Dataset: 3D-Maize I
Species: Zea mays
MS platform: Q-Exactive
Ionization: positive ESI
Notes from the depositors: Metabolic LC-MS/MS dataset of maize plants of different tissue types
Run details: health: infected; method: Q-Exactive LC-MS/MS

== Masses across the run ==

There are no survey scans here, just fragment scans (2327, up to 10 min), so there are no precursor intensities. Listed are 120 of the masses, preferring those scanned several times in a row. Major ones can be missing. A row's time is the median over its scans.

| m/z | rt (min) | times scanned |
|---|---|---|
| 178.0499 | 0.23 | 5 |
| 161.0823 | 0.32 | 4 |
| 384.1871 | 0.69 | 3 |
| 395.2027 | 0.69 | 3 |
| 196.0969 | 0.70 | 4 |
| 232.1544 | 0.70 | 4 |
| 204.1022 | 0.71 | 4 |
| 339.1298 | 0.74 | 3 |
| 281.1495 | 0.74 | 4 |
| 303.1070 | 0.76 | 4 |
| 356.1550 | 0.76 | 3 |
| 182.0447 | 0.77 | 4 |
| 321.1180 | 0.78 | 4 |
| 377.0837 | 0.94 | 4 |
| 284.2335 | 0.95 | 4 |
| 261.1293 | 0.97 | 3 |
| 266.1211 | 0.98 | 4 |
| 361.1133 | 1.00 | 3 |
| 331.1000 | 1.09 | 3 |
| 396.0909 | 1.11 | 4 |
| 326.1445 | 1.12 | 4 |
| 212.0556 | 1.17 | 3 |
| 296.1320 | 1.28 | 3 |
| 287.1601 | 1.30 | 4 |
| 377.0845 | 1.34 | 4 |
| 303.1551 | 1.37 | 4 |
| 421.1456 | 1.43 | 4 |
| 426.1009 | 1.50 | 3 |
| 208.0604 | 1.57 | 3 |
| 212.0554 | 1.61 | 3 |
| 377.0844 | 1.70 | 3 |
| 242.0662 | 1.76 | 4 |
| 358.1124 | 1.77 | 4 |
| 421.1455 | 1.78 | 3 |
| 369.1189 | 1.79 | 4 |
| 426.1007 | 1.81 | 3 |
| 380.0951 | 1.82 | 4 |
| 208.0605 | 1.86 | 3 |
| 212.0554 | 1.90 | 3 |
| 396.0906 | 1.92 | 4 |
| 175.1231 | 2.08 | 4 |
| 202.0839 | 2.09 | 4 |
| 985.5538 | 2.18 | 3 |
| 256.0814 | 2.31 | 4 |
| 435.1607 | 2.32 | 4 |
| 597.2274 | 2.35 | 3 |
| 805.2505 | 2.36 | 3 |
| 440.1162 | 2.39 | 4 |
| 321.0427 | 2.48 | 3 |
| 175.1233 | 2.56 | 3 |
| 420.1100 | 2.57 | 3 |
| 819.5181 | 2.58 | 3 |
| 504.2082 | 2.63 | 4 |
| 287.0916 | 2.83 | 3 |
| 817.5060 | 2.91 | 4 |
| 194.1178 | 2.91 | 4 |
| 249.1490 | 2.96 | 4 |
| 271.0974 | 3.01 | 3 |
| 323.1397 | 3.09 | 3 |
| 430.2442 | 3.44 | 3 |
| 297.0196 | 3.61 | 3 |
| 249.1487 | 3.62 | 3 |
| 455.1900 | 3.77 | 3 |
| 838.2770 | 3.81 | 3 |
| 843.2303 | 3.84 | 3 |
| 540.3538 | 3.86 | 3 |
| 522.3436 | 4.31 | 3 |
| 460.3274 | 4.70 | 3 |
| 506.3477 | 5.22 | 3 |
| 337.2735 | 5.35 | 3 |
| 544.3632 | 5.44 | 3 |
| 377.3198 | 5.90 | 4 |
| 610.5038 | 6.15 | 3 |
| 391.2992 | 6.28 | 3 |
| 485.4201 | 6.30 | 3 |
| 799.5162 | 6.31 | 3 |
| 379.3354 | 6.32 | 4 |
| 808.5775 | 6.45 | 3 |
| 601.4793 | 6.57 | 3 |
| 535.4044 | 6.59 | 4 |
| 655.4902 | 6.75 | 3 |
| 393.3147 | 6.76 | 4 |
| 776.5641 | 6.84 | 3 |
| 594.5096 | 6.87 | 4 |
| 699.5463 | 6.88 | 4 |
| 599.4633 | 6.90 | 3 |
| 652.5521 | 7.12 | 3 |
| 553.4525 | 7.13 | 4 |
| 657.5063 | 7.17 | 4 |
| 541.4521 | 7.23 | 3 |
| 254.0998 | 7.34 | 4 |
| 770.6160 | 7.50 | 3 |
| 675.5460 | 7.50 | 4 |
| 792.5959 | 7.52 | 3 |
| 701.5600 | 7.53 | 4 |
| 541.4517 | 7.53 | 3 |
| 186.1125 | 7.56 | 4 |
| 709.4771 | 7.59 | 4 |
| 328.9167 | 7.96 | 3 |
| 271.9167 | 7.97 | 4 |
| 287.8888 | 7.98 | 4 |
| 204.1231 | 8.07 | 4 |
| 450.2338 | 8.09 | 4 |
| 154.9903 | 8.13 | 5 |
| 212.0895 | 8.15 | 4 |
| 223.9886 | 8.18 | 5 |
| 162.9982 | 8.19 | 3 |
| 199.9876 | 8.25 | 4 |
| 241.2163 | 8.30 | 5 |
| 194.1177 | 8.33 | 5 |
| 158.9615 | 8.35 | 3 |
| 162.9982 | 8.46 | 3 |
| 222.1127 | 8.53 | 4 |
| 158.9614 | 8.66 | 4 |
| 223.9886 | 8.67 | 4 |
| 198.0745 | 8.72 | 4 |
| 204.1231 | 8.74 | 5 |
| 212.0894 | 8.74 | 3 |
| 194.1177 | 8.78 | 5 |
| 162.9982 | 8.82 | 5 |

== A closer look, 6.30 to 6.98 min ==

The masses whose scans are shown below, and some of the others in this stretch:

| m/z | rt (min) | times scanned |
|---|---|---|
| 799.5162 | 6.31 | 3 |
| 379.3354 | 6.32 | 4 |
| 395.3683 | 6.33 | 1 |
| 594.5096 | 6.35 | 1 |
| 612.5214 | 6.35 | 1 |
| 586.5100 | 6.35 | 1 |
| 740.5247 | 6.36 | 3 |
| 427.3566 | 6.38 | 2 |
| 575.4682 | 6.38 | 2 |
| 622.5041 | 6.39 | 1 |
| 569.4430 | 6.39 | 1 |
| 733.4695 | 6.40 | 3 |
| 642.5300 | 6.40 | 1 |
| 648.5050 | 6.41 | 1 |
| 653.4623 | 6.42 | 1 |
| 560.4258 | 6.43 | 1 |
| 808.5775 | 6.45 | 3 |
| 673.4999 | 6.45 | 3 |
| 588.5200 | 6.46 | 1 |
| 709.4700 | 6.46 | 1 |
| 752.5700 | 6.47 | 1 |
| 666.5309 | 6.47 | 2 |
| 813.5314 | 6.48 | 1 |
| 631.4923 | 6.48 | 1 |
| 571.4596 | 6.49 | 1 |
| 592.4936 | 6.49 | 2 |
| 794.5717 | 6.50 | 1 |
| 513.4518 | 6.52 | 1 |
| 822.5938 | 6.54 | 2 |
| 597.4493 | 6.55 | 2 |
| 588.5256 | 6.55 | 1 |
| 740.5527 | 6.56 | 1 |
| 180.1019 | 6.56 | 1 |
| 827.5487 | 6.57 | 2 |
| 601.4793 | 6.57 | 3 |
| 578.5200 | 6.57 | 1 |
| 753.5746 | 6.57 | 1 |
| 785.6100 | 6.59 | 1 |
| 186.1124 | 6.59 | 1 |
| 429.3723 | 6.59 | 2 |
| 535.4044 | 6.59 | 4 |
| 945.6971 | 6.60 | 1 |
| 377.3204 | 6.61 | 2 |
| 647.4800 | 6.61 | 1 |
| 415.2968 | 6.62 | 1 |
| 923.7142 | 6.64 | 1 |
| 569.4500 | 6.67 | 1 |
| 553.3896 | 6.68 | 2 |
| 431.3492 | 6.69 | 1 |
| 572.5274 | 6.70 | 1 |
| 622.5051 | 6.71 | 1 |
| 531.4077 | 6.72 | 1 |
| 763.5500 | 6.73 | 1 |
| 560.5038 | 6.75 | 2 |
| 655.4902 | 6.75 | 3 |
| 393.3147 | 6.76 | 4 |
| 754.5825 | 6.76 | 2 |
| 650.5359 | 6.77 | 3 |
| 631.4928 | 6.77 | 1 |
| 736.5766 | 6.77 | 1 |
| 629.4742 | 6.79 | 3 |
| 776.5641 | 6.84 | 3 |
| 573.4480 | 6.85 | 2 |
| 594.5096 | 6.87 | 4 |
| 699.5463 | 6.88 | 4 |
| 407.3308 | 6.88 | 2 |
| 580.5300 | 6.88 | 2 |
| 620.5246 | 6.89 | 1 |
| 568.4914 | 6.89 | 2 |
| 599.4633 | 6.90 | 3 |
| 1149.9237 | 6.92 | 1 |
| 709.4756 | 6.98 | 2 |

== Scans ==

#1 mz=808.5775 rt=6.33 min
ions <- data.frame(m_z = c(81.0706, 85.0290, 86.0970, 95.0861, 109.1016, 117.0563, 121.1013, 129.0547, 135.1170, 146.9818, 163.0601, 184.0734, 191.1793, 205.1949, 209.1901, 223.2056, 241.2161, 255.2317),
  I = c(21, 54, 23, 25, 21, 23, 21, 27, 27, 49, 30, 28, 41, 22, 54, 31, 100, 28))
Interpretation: By mass alone: 135.1170 C10H15+, 129.0547 C6H9O3+, 121.1013 C9H13+, 109.1016 C8H13+, 95.0861 C7H11+, 86.0970 C5H12N+, 85.0290 C4H5O2+, 81.0706 C6H9+.

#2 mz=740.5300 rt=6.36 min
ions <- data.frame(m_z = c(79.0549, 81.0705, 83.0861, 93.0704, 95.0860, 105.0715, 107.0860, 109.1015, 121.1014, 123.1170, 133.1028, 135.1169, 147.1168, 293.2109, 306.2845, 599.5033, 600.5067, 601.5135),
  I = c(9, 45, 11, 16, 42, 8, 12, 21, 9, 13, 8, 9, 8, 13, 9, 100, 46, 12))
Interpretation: By mass alone: 147.1168 C11H15+, 135.1169 C10H15+, 123.1170 C9H15+, 121.1014 C9H13+, 109.1015 C8H13+, 107.0860 C8H11+, 95.0860 C7H11+, 93.0704 C7H9+, 83.0861 C6H11+, 81.0705 C6H9+, 79.0549 C6H7+.

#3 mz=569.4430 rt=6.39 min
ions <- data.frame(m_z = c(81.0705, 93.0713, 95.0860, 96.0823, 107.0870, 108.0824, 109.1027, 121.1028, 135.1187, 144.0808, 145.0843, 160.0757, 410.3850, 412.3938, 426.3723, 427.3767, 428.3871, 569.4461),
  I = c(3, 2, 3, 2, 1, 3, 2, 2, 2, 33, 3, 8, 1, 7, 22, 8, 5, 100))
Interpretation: By mass alone: 144.0808 C10H10N+, 95.0860 C7H11+, 81.0705 C6H9+.

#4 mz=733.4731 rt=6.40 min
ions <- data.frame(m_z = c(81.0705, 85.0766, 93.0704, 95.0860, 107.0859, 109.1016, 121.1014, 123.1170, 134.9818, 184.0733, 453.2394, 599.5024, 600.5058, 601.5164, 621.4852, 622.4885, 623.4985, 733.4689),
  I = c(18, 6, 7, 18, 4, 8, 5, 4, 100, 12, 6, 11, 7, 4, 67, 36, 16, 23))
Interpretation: By mass alone: 121.1014 C9H13+, 109.1016 C8H13+, 95.0860 C7H11+, 93.0704 C7H9+, 85.0766 C4H9N2+, 81.0705 C6H9+.

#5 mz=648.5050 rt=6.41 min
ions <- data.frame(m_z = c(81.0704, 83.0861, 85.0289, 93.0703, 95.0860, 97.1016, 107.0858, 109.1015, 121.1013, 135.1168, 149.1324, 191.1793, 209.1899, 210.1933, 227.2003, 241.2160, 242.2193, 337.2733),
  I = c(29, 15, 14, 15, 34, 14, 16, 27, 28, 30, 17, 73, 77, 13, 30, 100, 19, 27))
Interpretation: Ranked ion formulas (unconfirmed): C35H70NO9+ 0.74. Under C35H70NO9+: assigned ions: 337.2733 C21H37O3+, 241.2160 C15H29O2+, 227.2003 C14H27O2+, 209.1899 C14H25O+, 191.1793 C14H23+, 149.1324 C11H17+, 135.1168 C10H15+, 121.1013 C9H13+, 109.1015 C8H13+, 107.0858 C8H11+, 97.1016 C7H13+, 95.0860 C7H11+, 93.0703 C7H9+, 85.0289 C4H5O2+, 83.0861 C6H11+, 81.0704 C6H9+.

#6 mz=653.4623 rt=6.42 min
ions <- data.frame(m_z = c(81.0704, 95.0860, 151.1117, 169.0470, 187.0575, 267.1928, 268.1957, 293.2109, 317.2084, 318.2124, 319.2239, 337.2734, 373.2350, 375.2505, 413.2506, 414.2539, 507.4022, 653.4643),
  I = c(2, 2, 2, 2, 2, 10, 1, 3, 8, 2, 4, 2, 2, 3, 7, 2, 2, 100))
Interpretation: By mass alone: 95.0860 C7H11+, 81.0704 C6H9+.

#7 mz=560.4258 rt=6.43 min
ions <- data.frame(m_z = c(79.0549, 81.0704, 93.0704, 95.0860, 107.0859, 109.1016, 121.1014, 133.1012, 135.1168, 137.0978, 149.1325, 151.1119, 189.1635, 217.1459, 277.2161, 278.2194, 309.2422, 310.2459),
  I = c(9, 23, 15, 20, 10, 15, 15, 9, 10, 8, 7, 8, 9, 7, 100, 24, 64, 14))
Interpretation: By mass alone: 151.1119 C10H15O+, 149.1325 C11H17+, 135.1168 C10H15+, 133.1012 C10H13+, 121.1014 C9H13+, 109.1016 C8H13+, 107.0859 C8H11+, 95.0860 C7H11+, 93.0704 C7H9+, 81.0704 C6H9+, 79.0549 C6H7+.

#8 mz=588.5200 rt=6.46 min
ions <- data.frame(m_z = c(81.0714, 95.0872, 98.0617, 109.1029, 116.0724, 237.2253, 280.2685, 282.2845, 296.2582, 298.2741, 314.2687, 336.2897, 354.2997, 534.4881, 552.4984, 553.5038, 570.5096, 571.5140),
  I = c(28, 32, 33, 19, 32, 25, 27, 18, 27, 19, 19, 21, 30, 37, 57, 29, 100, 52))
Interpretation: Composition C34H70NO6+; not identified further.

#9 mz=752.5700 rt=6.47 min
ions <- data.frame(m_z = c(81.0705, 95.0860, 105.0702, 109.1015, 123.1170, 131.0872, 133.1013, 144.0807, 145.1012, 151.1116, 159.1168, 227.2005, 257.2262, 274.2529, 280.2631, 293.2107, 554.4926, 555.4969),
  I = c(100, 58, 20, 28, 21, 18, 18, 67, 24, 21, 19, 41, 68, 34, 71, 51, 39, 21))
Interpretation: Probably HexCer 37:4;O3, C43H77NO9, as [M+H]+. (p = 0.71).
Assigned peaks:
  81.0705 C6H9+
  95.0860 C7H11+
  105.0702 C8H9+
  109.1015 C8H13+
  123.1170 C9H15+
  133.1013 C10H13+
  144.0807 C10H10N+
  145.1012 C11H13+
  151.1116 C10H15O+
  159.1168 C12H15+
  227.2005 C14H27O2+
  257.2262 C19H29+
  274.2529 C19H32N+
  280.2631 C18H34NO+
  293.2107 C18H29O3+
  554.4926 C37H64NO2+

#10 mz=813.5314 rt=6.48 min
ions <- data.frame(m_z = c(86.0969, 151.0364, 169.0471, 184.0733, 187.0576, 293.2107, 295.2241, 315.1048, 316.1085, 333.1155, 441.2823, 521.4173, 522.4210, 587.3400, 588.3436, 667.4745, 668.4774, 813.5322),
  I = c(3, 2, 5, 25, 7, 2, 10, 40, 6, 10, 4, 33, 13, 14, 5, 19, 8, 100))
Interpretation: Precursor loses C6H10O4 to 667.4745. By mass alone: 86.0969 C5H12N+.

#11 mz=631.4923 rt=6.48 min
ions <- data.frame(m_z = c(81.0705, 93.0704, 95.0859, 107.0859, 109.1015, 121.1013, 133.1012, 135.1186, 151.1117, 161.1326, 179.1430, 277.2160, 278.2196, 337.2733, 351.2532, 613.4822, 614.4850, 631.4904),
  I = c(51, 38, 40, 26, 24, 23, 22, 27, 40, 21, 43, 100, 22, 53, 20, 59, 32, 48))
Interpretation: Composition C39H67O6+; not identified further. (p = 0.97). Class: Glycerolipids.
Assigned peaks:
  81.0705 C6H9+
  93.0704 C7H9+
  95.0859 C7H11+
  107.0859 C8H11+
  109.1015 C8H13+
  121.1013 C9H13+
  133.1012 C10H13+
  151.1117 C10H15O+
  161.1326 C12H17+
  179.1430 C12H19O+
  277.2160 C18H29O2+
  337.2733 C21H37O3+
  351.2532 C21H35O4+
  613.4822 C39H65O5+ loss of H2O
  631.4904 C39H67O6+ precursor

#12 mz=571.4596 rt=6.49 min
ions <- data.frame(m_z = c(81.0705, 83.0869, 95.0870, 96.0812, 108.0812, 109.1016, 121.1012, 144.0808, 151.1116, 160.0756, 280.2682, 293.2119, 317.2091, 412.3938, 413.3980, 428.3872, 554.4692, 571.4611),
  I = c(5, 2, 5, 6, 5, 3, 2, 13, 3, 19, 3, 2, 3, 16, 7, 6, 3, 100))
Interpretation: By mass alone: 144.0808 C10H10N+, 121.1012 C9H13+, 109.1016 C8H13+, 108.0812 C7H10N+, 96.0812 C6H10N+, 81.0705 C6H9+.

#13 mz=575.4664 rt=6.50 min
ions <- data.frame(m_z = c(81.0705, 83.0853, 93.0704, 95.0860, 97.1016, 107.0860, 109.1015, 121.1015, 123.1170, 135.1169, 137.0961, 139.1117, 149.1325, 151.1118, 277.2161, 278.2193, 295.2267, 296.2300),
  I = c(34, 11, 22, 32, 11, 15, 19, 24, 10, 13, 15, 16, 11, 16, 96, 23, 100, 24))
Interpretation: C36H63O5+ fits the precursor's mass; [M+H]+ of C36H62O5. Structure not assigned.
Assigned peaks:
  81.0705 C6H9+
  83.0853 C6H11+
  93.0704 C7H9+
  95.0860 C7H11+
  97.1016 C7H13+
  107.0860 C8H11+
  109.1015 C8H13+
  121.1015 C9H13+
  123.1170 C9H15+
  135.1169 C10H15+
  137.0961 C9H13O+
  139.1117 C9H15O+
  149.1325 C11H17+
  151.1118 C10H15O+
  277.2161 C18H29O2+
  295.2267 C18H31O3+

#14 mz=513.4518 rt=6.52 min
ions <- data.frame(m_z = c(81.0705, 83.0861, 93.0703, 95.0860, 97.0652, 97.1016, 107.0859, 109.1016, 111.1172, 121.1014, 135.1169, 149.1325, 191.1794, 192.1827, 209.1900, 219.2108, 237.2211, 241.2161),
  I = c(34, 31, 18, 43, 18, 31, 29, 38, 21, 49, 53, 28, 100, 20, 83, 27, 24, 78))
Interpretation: Ion formula probably C31H61O5+. (p = 0.75).
Assigned peaks:
  81.0705 C6H9+
  83.0861 C6H11+
  93.0703 C7H9+
  95.0860 C7H11+
  97.0652 C6H9O+
  97.1016 C7H13+
  107.0859 C8H11+
  109.1016 C8H13+
  111.1172 C8H15+
  121.1014 C9H13+
  135.1169 C10H15+
  149.1325 C11H17+
  191.1794 C14H23+
  209.1900 C14H25O+
  219.2108 C16H27+
  237.2211 C16H29O+
  241.2161 C15H29O2+

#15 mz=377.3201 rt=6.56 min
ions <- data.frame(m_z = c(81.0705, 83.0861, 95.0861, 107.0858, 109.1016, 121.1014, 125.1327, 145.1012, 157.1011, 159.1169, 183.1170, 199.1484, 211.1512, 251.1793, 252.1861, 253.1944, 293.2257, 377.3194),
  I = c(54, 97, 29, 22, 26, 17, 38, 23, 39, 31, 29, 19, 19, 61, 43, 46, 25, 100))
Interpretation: Composition C28H41+; not identified further. (p = 0.94). Class: Steroids and steroid derivatives.
Assigned peaks:
  81.0705 C6H9+
  83.0861 C6H11+
  95.0861 C7H11+
  107.0858 C8H11+
  109.1016 C8H13+
  121.1014 C9H13+
  125.1327 C9H17+
  145.1012 C11H13+
  157.1011 C12H13+
  159.1169 C12H15+
  183.1170 C14H15+
  199.1484 C15H19+
  251.1793 C19H23+
  377.3194 C28H41+ precursor
Ranked candidates:
  CC(C)C(C)C=CC(C)C1CCC2C3=CC=C4C=CCCC4(C)C3=CCC21C as [M+H]+, p=10%
  1alpha-hydroxyvitamin D2, C=C1C(=CC=C2CCCC3(C)C2CCC3C(C)C=CC(C)C(C)C)CC(O)CC1O as [M+H-2H2O]+, p=3%
  none of these, p=87%

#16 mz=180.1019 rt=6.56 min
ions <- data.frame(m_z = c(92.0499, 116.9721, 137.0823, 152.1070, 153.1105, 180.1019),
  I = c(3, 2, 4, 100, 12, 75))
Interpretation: fusaric acid, CCCCc1ccc(C(=O)O)nc1 or a close isomer (C10H13NO2, [M+H]+). (p = 0.93). Class: Pyridines and derivatives.
Assigned peaks:
  152.1070 C9H14NO+ loss of CO
  180.1019 C10H14NO2+ precursor
Ranked candidates for C10H13NO2 [M+H]+:
  fusaric acid, CCCCc1ccc(C(=O)O)nc1, p=48%
  none of these, p=52%

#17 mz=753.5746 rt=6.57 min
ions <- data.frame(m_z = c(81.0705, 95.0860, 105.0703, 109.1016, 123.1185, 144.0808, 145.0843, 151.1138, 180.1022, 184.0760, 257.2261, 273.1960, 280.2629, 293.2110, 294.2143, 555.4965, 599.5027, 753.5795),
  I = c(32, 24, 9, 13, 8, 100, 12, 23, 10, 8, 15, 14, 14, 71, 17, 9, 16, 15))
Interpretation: By mass alone: 144.0808 C10H10N+, 109.1016 C8H13+, 105.0703 C8H9+, 95.0860 C7H11+, 81.0705 C6H9+.

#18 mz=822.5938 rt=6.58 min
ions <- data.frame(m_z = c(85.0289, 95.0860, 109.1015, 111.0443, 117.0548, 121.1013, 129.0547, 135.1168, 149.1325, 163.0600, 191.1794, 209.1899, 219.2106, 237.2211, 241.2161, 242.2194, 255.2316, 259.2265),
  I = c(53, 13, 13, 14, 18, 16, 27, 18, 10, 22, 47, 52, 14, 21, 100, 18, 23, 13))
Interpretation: Ion C43H84NO13+, likely [M+NH4]+ of C43H80O13; structure open. (p = 0.93).
Assigned peaks:
  85.0289 C4H5O2+
  95.0860 C7H11+
  109.1015 C8H13+
  111.0443 C6H7O2+
  117.0548 C5H9O3+
  121.1013 C9H13+
  129.0547 C6H9O3+
  135.1168 C10H15+
  149.1325 C11H17+
  163.0600 C6H11O5+
  191.1794 C14H23+
  209.1899 C14H25O+
  219.2106 C16H27+
  237.2211 C16H29O+
  241.2161 C15H29O2+
  255.2316 C16H31O2+
  259.2265 C15H31O3+

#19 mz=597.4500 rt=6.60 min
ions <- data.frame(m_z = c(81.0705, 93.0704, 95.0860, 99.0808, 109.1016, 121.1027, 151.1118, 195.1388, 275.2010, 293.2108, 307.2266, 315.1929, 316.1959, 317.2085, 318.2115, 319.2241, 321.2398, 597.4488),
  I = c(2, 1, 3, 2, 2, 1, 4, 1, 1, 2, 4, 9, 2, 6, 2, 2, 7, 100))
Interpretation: Ion C36H62NaO5+, likely [M+Na]+ of C36H62O5; structure open. This ion alone may not settle the call. (p = 0.78).
Assigned peaks:
  81.0705 C6H9+
  93.0704 C7H9+
  95.0860 C7H11+
  99.0808 C6H11O+
  109.1016 C8H13+
  151.1118 C10H15O+
  195.1388 C12H19O2+
  275.2010 C18H27O2+
  293.2108 C18H29O3+
  307.2266 C19H31O3+
  315.1929 C18H28NaO3+
  317.2085 C18H30NaO3+
  319.2241 C18H32NaO3+
  321.2398 C18H34NaO3+
  597.4488 C36H62NaO5+ precursor

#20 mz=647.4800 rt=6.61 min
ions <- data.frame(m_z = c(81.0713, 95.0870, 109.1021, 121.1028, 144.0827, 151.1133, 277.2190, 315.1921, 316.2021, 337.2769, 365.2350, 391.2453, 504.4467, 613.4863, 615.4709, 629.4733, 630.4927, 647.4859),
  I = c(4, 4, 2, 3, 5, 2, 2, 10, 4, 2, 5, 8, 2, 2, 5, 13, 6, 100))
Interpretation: By mass alone: 109.1021 C8H13+.

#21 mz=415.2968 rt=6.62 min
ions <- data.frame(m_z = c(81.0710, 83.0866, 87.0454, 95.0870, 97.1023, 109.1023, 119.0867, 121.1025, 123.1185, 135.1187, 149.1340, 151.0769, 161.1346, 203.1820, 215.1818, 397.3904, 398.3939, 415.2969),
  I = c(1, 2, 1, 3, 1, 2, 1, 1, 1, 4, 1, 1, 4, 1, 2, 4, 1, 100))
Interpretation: Ion formula probably C28H40NaO+. This ion alone may not settle the call.

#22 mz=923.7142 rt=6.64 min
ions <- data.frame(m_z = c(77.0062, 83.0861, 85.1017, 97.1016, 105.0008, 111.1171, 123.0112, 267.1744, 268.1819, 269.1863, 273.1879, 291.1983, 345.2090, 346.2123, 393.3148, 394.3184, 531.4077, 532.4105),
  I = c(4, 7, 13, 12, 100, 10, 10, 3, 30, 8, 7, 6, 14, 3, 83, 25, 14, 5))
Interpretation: Ion formula probably C49H99N2O13+. (p = 0.56).
Assigned peaks:
  83.0861 C6H11+
  85.1017 C6H13+
  97.1016 C7H13+
  111.1171 C8H15+
  268.1819 C19H24O+•
  345.2090 C24H27NO+•
  393.3148 C28H41O+

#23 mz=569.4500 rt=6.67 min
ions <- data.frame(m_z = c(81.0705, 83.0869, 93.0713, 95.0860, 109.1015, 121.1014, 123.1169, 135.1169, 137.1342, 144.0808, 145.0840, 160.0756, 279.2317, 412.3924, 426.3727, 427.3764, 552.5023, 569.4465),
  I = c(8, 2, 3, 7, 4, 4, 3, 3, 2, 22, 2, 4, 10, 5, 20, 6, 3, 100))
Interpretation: By mass alone: 144.0808 C10H10N+, 135.1169 C10H15+, 123.1169 C9H15+, 121.1014 C9H13+, 109.1015 C8H13+, 95.0860 C7H11+, 81.0705 C6H9+.

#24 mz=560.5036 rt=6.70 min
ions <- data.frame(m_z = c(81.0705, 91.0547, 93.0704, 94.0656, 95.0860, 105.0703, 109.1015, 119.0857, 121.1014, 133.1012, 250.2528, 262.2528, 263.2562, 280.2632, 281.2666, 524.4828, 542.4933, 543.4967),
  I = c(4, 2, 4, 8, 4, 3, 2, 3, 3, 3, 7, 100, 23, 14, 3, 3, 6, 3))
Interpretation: Ion C36H66NO3+, likely [M+H]+ of C36H65NO3; structure open. (p = 0.96). Class: Sphingolipids.
Assigned peaks:
  81.0705 C6H9+
  94.0656 C6H8N+
  95.0860 C7H11+
  250.2528 C17H32N+
  262.2528 C18H32N+
  280.2632 C18H34NO+
  542.4933 C36H64NO2+ loss of H2O

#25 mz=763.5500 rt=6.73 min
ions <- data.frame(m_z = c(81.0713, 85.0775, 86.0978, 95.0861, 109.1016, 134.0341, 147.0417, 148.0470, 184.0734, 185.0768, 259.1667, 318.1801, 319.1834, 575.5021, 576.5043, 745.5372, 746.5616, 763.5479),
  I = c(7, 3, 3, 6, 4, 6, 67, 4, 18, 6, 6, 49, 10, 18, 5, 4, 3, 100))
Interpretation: By mass alone: 109.1016 C8H13+, 95.0861 C7H11+.

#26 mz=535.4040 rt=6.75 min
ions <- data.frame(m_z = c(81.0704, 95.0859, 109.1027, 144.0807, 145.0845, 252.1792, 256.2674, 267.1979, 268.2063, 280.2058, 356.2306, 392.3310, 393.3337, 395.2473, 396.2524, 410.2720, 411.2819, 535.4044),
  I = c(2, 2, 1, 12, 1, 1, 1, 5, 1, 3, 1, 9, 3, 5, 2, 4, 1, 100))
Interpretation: By mass alone: 144.0807 C10H10N+, 95.0859 C7H11+, 81.0704 C6H9+.

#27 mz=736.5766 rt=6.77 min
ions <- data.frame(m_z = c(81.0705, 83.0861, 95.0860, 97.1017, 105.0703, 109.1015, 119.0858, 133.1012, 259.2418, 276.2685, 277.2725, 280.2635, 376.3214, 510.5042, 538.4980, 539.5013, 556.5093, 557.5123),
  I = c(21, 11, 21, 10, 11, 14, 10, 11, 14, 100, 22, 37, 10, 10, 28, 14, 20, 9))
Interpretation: Ion C43H78NO8+, likely [M+H]+ of C43H77NO8; structure open. (p = 0.93).
Assigned peaks:
  81.0705 C6H9+
  83.0861 C6H11+
  95.0860 C7H11+
  97.1017 C7H13+
  105.0703 C8H9+
  109.1015 C8H13+
  119.0858 C9H11+
  133.1012 C10H13+
  259.2418 C19H31+
  276.2685 C19H34N+
  280.2635 C18H34NO+
  376.3214 C24H42NO2+
  510.5042 C36H64N+
  538.4980 C37H64NO+
  556.5093 C37H66NO2+

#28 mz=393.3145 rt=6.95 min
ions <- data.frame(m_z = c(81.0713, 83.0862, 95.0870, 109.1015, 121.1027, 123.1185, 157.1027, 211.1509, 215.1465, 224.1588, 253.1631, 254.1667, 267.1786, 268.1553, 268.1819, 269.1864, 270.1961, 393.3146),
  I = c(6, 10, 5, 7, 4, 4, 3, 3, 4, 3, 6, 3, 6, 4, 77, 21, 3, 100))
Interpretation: By mass alone: 109.1015 C8H13+, 83.0862 C6H11+. Ranked ion formulas (unconfirmed): C28H41O+ 0.41.

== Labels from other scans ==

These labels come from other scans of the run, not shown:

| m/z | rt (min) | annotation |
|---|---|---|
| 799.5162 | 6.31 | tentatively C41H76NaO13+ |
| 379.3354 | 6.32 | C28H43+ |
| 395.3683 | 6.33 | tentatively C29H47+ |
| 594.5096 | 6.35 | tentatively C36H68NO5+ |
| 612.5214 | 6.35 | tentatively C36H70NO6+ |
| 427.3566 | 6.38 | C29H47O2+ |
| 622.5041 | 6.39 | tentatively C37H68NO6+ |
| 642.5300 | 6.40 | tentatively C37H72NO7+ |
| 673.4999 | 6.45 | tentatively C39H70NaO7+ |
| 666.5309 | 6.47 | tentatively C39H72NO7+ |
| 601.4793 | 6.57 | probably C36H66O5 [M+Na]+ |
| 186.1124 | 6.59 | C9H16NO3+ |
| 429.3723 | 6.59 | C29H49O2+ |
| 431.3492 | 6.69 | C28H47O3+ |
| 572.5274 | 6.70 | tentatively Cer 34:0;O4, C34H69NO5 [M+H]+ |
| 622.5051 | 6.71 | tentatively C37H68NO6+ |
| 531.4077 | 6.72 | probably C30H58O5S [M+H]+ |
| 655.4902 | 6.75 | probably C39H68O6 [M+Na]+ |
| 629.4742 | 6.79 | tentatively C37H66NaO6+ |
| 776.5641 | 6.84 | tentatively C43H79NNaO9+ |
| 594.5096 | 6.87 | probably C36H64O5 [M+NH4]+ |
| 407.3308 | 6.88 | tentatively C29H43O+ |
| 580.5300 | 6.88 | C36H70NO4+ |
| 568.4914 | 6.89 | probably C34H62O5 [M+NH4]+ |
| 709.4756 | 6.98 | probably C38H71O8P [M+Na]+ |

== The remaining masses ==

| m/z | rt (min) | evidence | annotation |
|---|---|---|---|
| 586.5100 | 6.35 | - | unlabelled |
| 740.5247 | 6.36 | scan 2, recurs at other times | unlabelled (perhaps background, or a peak's tail) |
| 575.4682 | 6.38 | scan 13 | probably C36H62O5 [M+H]+ |
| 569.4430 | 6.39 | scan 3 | unlabelled |
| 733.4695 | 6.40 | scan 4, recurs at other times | unlabelled (perhaps background, or a peak's tail) |
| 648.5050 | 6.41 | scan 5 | unlabelled |
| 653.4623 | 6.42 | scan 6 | unlabelled |
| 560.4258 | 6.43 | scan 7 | unlabelled |
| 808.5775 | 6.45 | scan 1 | unlabelled |
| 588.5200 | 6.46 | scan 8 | probably C34H70NO6+ |
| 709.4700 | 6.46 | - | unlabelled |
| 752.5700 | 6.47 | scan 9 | likely HexCer 37:4;O3, C43H77NO9 [M+H]+ |
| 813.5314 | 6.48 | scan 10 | unlabelled |
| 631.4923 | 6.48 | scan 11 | C39H67O6+ |
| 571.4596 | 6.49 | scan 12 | unlabelled |
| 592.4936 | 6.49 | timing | probably [M+NH4]+ of the molecule that gives 597.4493 (C36H62O5) |
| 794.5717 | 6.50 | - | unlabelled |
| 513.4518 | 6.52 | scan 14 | tentatively C31H61O5+ |
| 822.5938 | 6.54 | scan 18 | probably C43H80O13 [M+NH4]+ |
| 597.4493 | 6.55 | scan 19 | probably C36H62O5 [M+Na]+ |
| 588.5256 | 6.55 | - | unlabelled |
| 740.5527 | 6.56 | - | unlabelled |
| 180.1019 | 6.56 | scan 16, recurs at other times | fusaric acid or an isomer, C10H13NO2 [M+H]+ (perhaps background, or a peak's tail) |
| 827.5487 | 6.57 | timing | probably [M+Na]+ of the molecule that gives 822.5938 (C43H80O13) |
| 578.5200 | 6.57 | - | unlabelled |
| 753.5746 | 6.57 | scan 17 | unlabelled |
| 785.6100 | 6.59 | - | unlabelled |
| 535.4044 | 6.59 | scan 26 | unlabelled |
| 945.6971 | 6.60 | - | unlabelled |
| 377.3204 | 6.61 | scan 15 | C28H41+ |
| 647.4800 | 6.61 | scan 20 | unlabelled |
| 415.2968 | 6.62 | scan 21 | tentatively C28H40NaO+ |
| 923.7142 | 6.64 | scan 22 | tentatively C49H99N2O13+ |
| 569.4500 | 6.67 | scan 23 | unlabelled |
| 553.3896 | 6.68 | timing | probably [M+Na]+ of the molecule that gives 531.4077 (C30H58O5S) |
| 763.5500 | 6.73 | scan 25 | unlabelled |
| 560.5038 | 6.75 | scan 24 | probably C36H65NO3 [M+H]+ |
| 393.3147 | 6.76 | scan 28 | unlabelled |
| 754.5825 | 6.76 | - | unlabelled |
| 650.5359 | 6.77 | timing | probably [M+NH4]+ of the molecule that gives 655.4902 (C39H68O6) |
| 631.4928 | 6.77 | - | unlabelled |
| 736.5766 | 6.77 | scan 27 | probably C43H77NO8 [M+H]+ |
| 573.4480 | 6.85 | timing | probably [M+Na]+ of the molecule that gives 568.4914 (C34H62O5) |
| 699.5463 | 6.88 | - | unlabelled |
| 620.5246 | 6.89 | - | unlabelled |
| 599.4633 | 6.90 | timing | probably [M+Na]+ of the molecule that gives 594.5096 (C36H64O5) |
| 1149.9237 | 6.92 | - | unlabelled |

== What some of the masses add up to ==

- At 6.54 min, 2 masses probably come from one molecule, C43H80O13: 822.5938 [M+NH4]+ and 827.5487 [M+Na]+.
- At 6.55 min, 2 masses probably come from one molecule, C36H62O5: 597.4493 [M+Na]+ and 592.4936 [M+NH4]+.
- At 6.72 min, 2 masses probably come from one molecule, C30H58O5S: 531.4077 [M+H]+ and 553.3896 [M+Na]+.
- At 6.75 min, 2 masses probably come from one molecule, C39H68O6: 655.4902 [M+Na]+ and 650.5359 [M+NH4]+.
- At 6.87 min, 2 masses probably come from one molecule, C36H64O5: 594.5096 [M+NH4]+ and 599.4633 [M+Na]+.
- At 6.89 min, 2 masses probably come from one molecule, C34H62O5: 568.4914 [M+NH4]+ and 573.4480 [M+Na]+.